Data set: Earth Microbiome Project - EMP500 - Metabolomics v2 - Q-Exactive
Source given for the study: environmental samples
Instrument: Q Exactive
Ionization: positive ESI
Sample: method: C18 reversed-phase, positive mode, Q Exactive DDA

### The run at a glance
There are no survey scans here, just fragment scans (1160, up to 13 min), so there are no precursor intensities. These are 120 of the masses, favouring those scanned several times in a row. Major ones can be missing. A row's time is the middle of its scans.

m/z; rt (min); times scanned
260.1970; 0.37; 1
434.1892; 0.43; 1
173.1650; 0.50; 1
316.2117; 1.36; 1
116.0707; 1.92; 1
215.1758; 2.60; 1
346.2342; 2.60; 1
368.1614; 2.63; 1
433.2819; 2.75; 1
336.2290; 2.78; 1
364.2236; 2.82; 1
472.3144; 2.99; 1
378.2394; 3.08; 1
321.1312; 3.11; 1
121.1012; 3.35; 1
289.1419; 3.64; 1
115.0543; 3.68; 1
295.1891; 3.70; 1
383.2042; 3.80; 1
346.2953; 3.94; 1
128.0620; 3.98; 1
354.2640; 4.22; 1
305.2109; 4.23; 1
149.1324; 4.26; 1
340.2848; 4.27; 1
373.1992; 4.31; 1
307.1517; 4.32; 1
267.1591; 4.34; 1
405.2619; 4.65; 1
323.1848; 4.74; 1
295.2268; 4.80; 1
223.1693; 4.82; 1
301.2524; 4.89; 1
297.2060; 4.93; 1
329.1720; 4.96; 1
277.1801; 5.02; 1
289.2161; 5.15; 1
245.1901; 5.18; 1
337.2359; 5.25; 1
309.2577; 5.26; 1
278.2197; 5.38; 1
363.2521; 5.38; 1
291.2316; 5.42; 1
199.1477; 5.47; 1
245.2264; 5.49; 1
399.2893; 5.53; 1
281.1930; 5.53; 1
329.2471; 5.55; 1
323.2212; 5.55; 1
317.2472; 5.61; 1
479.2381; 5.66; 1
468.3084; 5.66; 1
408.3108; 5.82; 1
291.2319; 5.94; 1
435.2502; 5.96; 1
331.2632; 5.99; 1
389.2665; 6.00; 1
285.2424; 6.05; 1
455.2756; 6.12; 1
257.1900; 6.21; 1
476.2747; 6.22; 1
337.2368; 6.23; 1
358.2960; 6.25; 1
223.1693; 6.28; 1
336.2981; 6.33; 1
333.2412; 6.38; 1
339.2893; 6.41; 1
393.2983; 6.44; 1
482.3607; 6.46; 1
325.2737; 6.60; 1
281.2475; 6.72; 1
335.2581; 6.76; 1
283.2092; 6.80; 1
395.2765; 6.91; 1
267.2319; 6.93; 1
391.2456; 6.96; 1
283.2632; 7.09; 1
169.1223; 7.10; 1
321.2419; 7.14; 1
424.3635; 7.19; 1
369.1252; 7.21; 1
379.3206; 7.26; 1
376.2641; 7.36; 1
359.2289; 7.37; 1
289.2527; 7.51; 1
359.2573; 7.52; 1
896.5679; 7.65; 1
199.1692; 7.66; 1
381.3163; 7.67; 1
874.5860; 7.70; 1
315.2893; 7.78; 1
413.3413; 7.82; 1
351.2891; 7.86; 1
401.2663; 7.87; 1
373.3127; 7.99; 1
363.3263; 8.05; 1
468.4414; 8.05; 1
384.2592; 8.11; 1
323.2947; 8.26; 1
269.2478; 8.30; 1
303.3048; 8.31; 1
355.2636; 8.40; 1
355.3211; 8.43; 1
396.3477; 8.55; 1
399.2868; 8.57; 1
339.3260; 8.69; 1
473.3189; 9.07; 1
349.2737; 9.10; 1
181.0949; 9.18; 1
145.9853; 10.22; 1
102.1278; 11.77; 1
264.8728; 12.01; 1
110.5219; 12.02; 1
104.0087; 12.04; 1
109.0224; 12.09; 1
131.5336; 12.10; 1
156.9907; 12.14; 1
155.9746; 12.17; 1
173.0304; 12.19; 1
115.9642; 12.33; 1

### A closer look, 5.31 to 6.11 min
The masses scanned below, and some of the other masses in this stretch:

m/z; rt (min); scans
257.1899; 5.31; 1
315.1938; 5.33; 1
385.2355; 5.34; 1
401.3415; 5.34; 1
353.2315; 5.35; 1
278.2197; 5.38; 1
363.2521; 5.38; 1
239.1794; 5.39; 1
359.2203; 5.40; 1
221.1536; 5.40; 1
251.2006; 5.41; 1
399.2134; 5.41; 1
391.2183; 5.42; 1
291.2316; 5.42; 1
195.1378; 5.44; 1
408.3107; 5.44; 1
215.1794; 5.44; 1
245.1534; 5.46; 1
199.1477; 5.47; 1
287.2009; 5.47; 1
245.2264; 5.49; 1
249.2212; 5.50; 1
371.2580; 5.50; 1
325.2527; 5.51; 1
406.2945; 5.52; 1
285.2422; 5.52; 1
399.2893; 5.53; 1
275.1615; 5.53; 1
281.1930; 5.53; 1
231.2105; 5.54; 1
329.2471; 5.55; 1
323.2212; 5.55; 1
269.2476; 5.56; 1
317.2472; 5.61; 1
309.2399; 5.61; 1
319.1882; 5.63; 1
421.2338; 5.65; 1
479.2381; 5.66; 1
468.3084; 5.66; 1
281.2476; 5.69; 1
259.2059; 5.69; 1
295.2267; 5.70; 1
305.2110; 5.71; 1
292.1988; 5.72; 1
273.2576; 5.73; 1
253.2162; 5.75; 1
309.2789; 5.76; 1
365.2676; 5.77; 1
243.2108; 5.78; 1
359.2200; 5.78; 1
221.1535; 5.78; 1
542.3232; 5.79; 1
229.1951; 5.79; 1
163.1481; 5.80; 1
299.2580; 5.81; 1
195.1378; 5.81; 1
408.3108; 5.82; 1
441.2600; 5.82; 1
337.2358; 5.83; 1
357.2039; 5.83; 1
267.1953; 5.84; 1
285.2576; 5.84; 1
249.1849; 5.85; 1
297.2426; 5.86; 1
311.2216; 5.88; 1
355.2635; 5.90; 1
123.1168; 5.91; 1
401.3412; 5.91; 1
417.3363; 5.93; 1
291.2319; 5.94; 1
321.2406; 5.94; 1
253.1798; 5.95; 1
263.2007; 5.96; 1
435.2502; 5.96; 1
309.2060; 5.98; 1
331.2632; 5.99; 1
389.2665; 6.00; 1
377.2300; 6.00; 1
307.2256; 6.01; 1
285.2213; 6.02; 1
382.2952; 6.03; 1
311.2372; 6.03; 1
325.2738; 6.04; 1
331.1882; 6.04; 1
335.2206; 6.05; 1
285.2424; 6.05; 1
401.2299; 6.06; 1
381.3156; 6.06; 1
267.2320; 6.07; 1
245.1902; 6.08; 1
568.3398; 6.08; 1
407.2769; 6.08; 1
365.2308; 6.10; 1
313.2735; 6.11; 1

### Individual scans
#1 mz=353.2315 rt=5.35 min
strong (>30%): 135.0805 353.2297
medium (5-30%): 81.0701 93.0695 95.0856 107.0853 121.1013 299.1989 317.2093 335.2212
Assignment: Fragment formulas: 335.2212 C20H31O4+, 135.0805 C9H11O+, 107.0853 C8H11+, 95.0856 C7H11+, 93.0695 C7H9+, 81.0701 C6H9+. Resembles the [M+H-H2O]+ spectrum of FA 18:2;O3 (m/z 311.2217); the precursor differs by +C2H2O. That gives C20H33O5+. The scaffold is a hypothesis.

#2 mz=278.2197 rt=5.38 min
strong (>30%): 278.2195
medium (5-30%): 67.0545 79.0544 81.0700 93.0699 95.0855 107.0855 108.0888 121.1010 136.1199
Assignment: Tentatively the lipid FA 18:3;O (C18H30O3, [M+H-H2O]+). The selected precursor is its M+1 isotope peak.

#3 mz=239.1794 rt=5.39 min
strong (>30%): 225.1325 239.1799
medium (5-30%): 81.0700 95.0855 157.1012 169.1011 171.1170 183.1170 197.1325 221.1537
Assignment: Peaks explained: 197.1325 C15H17+, 183.1170 C14H15+, 95.0855 C7H11+, 81.0700 C6H9+. The ion is C18H23+.

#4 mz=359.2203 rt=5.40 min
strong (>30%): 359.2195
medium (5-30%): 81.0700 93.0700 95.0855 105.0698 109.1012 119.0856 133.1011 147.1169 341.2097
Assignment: Ion formula probably C20H32NaO4+. A better scan would help confirm this.
Possible structures for C20H32O4 [M+Na]+ (probability):
  Prostaglandin A1, CCCCCC(O)C=CC1C=CC(=O)C1CCCCCCC(=O)O: 0.08
  PGB1, CCCCCC(O)C=CC1=C(CCCCCCC(=O)O)C(=O)CC1: 0.06
  not listed: 0.86

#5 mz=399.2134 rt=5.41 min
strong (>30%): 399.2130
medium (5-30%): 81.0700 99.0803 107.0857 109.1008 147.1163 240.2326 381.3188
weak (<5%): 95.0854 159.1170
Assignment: C22H32NaO5+; most likely C22H32O5 as [M+Na]+. No structure assigned. A better scan would help confirm this.

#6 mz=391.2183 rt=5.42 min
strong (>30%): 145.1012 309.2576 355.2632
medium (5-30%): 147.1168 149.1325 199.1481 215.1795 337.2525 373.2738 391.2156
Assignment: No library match. No confident formula.

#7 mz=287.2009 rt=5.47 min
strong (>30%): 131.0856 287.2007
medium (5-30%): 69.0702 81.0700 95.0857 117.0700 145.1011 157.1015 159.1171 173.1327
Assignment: Assigned product ions: 117.0700 C9H9+, 95.0857 C7H11+, 81.0700 C6H9+. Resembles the [M+H-H2O]+ spectrum of FA 18:4;O (m/z 275.2006); the precursor differs by +C. That gives C19H27O2+. The scaffold is a hypothesis.

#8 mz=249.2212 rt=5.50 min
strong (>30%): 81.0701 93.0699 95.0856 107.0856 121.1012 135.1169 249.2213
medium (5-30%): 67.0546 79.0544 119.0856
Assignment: Assigned product ions: 107.0856 C8H11+, 93.0699 C7H9+, 81.0701 C6H9+. Level 3: related to FA 18:4, with -CO (-27.9949 Da). Formula C17H28O, [M+H]+.

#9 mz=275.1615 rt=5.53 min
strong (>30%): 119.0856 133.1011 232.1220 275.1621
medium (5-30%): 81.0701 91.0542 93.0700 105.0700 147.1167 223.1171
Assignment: Ion formula probably C15H24NaO3+. A better scan would help confirm this.

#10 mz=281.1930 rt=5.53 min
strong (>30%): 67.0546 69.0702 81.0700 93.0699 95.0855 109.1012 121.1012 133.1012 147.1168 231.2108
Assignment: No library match. No confident formula. By mass alone: 109.1012 C8H13+, 95.0855 C7H11+, 81.0700 C6H9+, 69.0702 C5H9+, 67.0546 C5H7+.

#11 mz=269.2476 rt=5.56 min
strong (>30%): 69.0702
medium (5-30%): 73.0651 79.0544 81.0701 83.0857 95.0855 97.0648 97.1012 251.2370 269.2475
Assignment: Fragment formulas: 251.2370 C17H31O+, 97.0648 C6H9O+, 81.0701 C6H9+, 69.0702 C5H9+. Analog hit: FA 16:1 | [M+H]+ | delta +14.0157 | +CH2. That gives C17H32O2 ([M+H]+). Most simply one more CH2 (methylated form or homolog), position undetermined. Treat the relationship as a lead only.

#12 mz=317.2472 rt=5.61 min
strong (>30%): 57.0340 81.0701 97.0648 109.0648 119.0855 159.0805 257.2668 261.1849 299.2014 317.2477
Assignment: Assigned product ions: 159.0805 C11H11O+, 109.0648 C7H9O+, 97.0648 C6H9O+. C21H33O2+; most likely C21H32O2 as [M+H]+. No structure assigned.
Possible structures for C21H32O2 [M+H]+ (probability):
  20-hydroxypregn-4-en-3-one, CC(O)C1CCC2C3CCC4=CC(=O)CCC4(C)C3CCC12C: 0.25
  Calusterone, CC1CC2=CC(=O)CCC2(C)C2CCC3(C)C(CCC3(C)O)C12: 0.14
  CCC1(O)CCC2C3CCC4CC(=O)C=CC4(C)C3CCC21C: 0.10
  Norboletone, CCC1(O)CCC2C3CCC4=CC(=O)CCC4C3CCC21CC: 0.07
  not listed: 0.44

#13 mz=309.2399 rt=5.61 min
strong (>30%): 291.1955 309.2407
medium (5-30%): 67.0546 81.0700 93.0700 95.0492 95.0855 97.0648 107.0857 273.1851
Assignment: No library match. No confident formula. By mass alone: 107.0857 C8H11+, 95.0855 C7H11+, 93.0700 C7H9+, 81.0700 C6H9+, 67.0546 C5H7+.

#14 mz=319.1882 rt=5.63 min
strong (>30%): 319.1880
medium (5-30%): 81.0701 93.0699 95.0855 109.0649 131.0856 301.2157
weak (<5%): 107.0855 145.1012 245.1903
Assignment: Ion formula probably C17H28NaO4+.

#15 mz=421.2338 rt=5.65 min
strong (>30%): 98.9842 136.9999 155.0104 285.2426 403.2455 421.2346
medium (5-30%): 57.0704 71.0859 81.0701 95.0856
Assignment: Tentatively the lipid LPG 14:0 (C20H41O9P, [M+H-2H2O]+). A better scan would help confirm this.

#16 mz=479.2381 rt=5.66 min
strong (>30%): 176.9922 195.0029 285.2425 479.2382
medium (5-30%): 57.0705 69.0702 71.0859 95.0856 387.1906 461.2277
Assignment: Peaks explained: 387.1906 C17H33NaO6P+, 285.2425 C17H33O3+, 195.0029 C3H9NaO6P+, 176.9922 C3H7NaO5P+. Tentatively the lipid LPG 14:0 (C20H41O9P, [M+Na]+).

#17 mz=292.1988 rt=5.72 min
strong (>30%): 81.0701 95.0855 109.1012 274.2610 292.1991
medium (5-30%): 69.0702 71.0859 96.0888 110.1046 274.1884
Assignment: The ion is C18H27O3+. The selected precursor is its M+1 isotope peak.

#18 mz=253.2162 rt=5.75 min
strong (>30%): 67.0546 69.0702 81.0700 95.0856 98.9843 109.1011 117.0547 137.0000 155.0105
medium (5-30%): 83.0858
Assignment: Assigned product ions: 95.0856 C7H11+, 81.0700 C6H9+. The ion is C16H29O2+.

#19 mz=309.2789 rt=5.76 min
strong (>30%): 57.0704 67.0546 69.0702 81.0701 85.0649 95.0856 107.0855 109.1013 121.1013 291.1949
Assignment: Fragment formulas: 109.1013 C8H13+, 95.0856 C7H11+, 85.0649 C5H9O+, 81.0701 C6H9+, 67.0546 C5H7+, 57.0704 C4H9+. The ion is C20H37O2+. Likely class: Fatty Acyls.

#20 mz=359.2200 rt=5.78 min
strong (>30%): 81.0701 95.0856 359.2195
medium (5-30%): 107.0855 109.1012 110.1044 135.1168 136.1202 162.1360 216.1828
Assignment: Ion formula probably C20H32NaO4+. A better scan would help confirm this.

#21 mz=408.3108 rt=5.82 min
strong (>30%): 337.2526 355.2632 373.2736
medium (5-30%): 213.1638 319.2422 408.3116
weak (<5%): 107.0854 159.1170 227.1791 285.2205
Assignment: Assigned ions: 373.2736 C24H37O3+, 355.2632 C24H35O2+, 337.2526 C24H33O+. [M+NH4]+ of C24H38O4; a weak lead is 7alpha-hydroxy-3-oxo-5beta-cholan-24-oate, CC(CCC(=O)O)C1CCC2C3C(O)CC4CC(=O)CCC4(C)C3CCC12C or something close to it. Likely class: Steroids and steroid derivatives.

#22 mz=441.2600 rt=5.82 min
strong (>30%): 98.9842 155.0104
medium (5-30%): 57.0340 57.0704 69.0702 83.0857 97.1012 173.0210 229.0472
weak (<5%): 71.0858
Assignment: Peaks explained: 229.0472 C6H14O7P+, 173.0210 C3H10O6P+, 155.0104 C3H8O5P+, 98.9842 H4O4P+. Tentatively the lipid LPG O-14:1 (C20H41O8P, [M+H]+).

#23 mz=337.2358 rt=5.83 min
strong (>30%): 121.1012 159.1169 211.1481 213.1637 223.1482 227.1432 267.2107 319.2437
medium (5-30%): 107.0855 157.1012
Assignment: Peaks explained: 223.1482 C17H19+, 107.0855 C8H11+. Ion formula probably C20H33O4+.

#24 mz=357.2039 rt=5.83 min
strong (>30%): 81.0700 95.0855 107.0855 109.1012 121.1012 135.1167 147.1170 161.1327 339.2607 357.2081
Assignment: Assigned product ions: 109.1012 C8H13+, 95.0855 C7H11+, 81.0700 C6H9+. C20H30NaO4+; most likely C20H30O4 as [M+Na]+. No structure assigned.

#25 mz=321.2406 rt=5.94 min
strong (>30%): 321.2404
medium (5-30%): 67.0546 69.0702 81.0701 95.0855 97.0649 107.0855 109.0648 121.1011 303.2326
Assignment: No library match. No confident formula. By mass alone: 109.0648 C7H9O+, 97.0649 C6H9O+, 95.0855 C7H11+, 81.0701 C6H9+, 69.0702 C5H9+.

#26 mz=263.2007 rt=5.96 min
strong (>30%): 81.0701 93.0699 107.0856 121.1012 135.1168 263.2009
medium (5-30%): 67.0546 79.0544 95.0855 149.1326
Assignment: Fragments: 107.0856 C8H11+, 93.0699 C7H9+. Tentatively the lipid FA 17:3;O (C17H28O3, [M+H-H2O]+).

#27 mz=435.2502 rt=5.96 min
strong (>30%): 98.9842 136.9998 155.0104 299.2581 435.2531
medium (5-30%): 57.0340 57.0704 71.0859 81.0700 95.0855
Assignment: Assigned product ions: 299.2581 C18H35O3+, 155.0104 C3H8O5P+, 136.9998 C3H6O4P+, 98.9842 H4O4P+, 95.0855 C7H11+, 57.0704 C4H9+. Tentatively the lipid LPG 15:0 (C21H43O9P, [M+H-2H2O]+).

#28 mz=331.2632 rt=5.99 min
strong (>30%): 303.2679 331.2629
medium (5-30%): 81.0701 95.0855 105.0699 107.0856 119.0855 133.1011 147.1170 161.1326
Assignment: Fragment formulas: 303.2679 C21H35O+, 119.0855 C9H11+. The ion is C22H35O2+.

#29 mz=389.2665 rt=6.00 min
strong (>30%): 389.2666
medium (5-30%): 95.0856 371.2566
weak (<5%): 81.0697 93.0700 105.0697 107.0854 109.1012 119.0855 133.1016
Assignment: Ion formula probably C22H38NaO4+.

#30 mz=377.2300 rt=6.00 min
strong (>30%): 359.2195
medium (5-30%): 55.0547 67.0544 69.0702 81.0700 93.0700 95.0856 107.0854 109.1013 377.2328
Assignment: Assigned product ions: 359.2195 C20H32NaO4+, 109.1013 C8H13+, 95.0856 C7H11+, 81.0700 C6H9+, 69.0702 C5H9+, 67.0544 C5H7+. C20H34NaO5+; most likely C20H34O5 as [M+Na]+. No structure assigned.

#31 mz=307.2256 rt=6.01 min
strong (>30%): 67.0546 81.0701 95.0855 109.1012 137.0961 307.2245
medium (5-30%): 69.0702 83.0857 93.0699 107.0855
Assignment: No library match. No confident formula. By mass alone: 137.0961 C9H13O+, 109.1012 C8H13+, 95.0855 C7H11+, 81.0701 C6H9+, 67.0546 C5H7+.

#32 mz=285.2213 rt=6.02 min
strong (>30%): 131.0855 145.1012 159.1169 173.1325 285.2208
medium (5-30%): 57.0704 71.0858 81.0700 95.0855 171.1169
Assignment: Assigned product ions: 173.1325 C13H17+, 57.0704 C4H9+. The ion is C20H29O+. Likely class: Prenol lipids.

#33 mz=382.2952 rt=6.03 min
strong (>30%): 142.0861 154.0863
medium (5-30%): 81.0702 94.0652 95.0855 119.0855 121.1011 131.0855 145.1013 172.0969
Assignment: The ion is C22H40NO4+. A better scan would help confirm this.

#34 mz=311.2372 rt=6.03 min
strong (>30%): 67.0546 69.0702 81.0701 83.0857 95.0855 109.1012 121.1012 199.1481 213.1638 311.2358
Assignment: Assigned ions: 199.1481 C15H19+, 95.0855 C7H11+, 81.0701 C6H9+. Ion formula probably C22H31O+.

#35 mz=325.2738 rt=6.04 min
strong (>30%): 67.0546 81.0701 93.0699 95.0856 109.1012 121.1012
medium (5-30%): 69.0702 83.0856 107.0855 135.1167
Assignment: Assigned ions: 109.1012 C8H13+, 95.0856 C7H11+. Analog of FA 20:3;O2; mass difference -13.9793, +H2 -O. Formula C20H36O3, [M+H]+. Probably a carbonyl reduced to CH2; the site is not known. Treat the relationship as a lead only.

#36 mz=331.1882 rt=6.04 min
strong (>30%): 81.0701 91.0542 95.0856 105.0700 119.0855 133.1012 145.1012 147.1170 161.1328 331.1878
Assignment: Ion formula probably C18H28NaO4+. A better scan would help confirm this.
Possible structures for C18H28O4 [M+Na]+ (probability):
  5-O-Methylembelin, CCCCCCCCCCCC1=C(O)C(=O)C=C(OC)C1=O: 0.14
  not listed: 0.86

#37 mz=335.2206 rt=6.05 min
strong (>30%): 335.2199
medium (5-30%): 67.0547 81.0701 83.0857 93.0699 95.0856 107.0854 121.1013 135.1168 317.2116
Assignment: Fragment formulas: 95.0856 C7H11+, 81.0701 C6H9+. C18H32NaO4+; most likely C18H32O4 as [M+Na]+. No structure assigned.

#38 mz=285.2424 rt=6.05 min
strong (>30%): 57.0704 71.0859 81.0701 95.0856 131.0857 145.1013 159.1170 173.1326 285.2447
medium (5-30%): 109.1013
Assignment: Assigned product ions: 95.0856 C7H11+, 71.0859 C5H11+, 57.0704 C4H9+. The ion is C17H33O3+.

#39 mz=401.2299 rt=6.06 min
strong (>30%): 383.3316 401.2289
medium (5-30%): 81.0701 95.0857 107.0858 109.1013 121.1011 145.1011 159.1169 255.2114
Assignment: Ion formula probably C22H34NaO5+. This ion alone may not settle the call.

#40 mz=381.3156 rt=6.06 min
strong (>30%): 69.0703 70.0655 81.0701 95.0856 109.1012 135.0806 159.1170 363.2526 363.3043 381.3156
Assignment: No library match. No confident formula. Mass differences fit H2O to 363.3043. By mass alone: 135.0806 C9H11O+, 109.1012 C8H13+, 95.0856 C7H11+, 81.0701 C6H9+, 70.0655 C4H8N+.

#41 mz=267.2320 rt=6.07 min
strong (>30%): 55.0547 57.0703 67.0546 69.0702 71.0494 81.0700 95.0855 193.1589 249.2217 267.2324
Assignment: Peaks explained: 95.0855 C7H11+, 67.0546 C5H7+. The ion is C17H31O2+.

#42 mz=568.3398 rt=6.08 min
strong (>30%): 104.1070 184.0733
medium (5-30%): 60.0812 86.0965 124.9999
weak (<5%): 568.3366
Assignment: Assigned ions: 184.0733 C5H15NO4P+, 104.1070 C5H14NO+. Lipid: LPC 22:6 (C30H50NO7P, [M+H]+). Double-bond position and branching are not determined.

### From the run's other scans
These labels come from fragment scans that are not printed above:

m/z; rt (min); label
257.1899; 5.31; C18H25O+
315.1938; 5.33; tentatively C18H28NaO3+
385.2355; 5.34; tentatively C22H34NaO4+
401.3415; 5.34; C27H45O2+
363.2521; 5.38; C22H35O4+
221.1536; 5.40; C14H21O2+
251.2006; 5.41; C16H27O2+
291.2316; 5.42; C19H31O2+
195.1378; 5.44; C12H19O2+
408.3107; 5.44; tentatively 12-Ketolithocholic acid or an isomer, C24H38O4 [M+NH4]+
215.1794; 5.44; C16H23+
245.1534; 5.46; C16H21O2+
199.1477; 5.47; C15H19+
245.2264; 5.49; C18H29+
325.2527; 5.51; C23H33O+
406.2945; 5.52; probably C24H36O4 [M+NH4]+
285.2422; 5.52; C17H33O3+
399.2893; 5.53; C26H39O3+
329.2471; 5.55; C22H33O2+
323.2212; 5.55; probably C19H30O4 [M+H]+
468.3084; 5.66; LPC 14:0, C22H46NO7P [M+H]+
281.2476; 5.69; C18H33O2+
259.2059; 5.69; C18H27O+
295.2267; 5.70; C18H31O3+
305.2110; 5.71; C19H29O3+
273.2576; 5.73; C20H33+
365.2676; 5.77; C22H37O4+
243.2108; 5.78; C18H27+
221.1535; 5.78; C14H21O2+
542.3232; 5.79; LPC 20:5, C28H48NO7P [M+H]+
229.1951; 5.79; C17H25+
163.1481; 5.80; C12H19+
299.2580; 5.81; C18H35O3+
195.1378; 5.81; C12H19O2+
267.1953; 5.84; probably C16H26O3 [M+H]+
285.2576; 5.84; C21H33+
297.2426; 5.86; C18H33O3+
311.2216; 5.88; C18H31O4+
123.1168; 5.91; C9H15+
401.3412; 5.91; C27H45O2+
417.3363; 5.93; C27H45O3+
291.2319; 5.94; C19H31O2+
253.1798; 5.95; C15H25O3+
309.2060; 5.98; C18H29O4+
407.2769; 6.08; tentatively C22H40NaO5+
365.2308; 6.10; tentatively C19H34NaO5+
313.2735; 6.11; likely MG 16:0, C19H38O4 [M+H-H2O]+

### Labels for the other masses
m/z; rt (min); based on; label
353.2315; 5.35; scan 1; C20H33O5+
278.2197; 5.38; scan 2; perhaps an isotope peak of C18H29O2+
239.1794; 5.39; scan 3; C18H23+
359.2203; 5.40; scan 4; tentatively C20H32NaO4+
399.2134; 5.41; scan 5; probably C22H32O5 [M+Na]+
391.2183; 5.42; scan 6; not assigned
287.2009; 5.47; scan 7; C19H27O2+
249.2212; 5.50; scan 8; probably C17H28O [M+H]+
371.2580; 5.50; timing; probably [M+H-H2O]+ of the molecule that gives 406.2945 (C24H36O4)
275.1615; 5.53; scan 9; tentatively C15H24NaO3+
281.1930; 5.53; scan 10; not assigned
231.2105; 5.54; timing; probably [M+H-H2O]+ of the molecule that gives 249.2212 (C17H28O)
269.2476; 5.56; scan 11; probably C17H32O2 [M+H]+
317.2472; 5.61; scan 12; probably C21H32O2 [M+H]+
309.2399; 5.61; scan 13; not assigned
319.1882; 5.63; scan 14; tentatively C17H28NaO4+
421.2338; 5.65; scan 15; tentatively LPG 14:0, C20H41O9P [M+H-2H2O]+
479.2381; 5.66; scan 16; tentatively LPG 14:0, C20H41O9P [M+Na]+
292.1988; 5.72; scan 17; perhaps an isotope peak of C18H27O3+
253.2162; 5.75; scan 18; C16H29O2+
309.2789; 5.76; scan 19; C20H37O2+
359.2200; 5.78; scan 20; tentatively C20H32NaO4+
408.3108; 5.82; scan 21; tentatively 7alpha-hydroxy-3-oxo-5beta-cholan-24-oate or an isomer, C24H38O4 [M+NH4]+
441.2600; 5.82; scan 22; tentatively LPG O-14:1, C20H41O8P [M+H]+
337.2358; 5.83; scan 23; tentatively C20H33O4+
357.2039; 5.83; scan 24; probably C20H30O4 [M+Na]+
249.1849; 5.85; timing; probably [M+H-H2O]+ of the molecule that gives 267.1953 (C16H26O3)
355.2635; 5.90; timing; probably [M+H-2H2O]+ of the molecule that gives 408.3108 (tentatively 7alpha-hydroxy-3-oxo-5beta-cholan-24-oate or an isomer)
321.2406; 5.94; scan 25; not assigned
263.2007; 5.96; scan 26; tentatively FA 17:3;O, C17H28O3 [M+H-H2O]+
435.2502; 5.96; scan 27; tentatively LPG 15:0, C21H43O9P [M+H-2H2O]+
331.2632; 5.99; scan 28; C22H35O2+
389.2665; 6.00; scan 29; tentatively C22H38NaO4+
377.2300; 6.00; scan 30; probably C20H34O5 [M+Na]+
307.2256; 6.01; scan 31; not assigned
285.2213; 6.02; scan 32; C20H29O+
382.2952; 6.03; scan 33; probably C22H40NO4+
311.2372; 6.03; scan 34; tentatively C22H31O+
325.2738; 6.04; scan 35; probably C20H36O3 [M+H]+
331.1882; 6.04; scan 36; tentatively C18H28NaO4+
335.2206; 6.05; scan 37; probably C18H32O4 [M+Na]+
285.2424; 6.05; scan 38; C17H33O3+
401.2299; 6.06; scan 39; tentatively C22H34NaO5+
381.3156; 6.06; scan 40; not assigned
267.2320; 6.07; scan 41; C17H31O2+
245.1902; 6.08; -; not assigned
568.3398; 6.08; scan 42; LPC 22:6, C30H50NO7P [M+H]+

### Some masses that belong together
- At 5.50 min, 2 masses probably come from one molecule, C17H28O: 249.2212 [M+H]+ and 231.2105 [M+H-H2O]+.
- At 5.52 min, 2 masses probably come from one molecule, C24H36O4: 406.2945 [M+NH4]+ and 371.2580 [M+H-H2O]+.
- At 5.82 min, 2 masses probably come from one molecule, tentatively 7alpha-hydroxy-3-oxo-5beta-cholan-24-oate or an isomer (C24H38O4): 408.3108 [M+NH4]+ and 355.2635 [M+H-2H2O]+.
- At 5.84 min, 2 masses probably come from one molecule, C16H26O3: 267.1953 [M+H]+ and 249.1849 [M+H-H2O]+.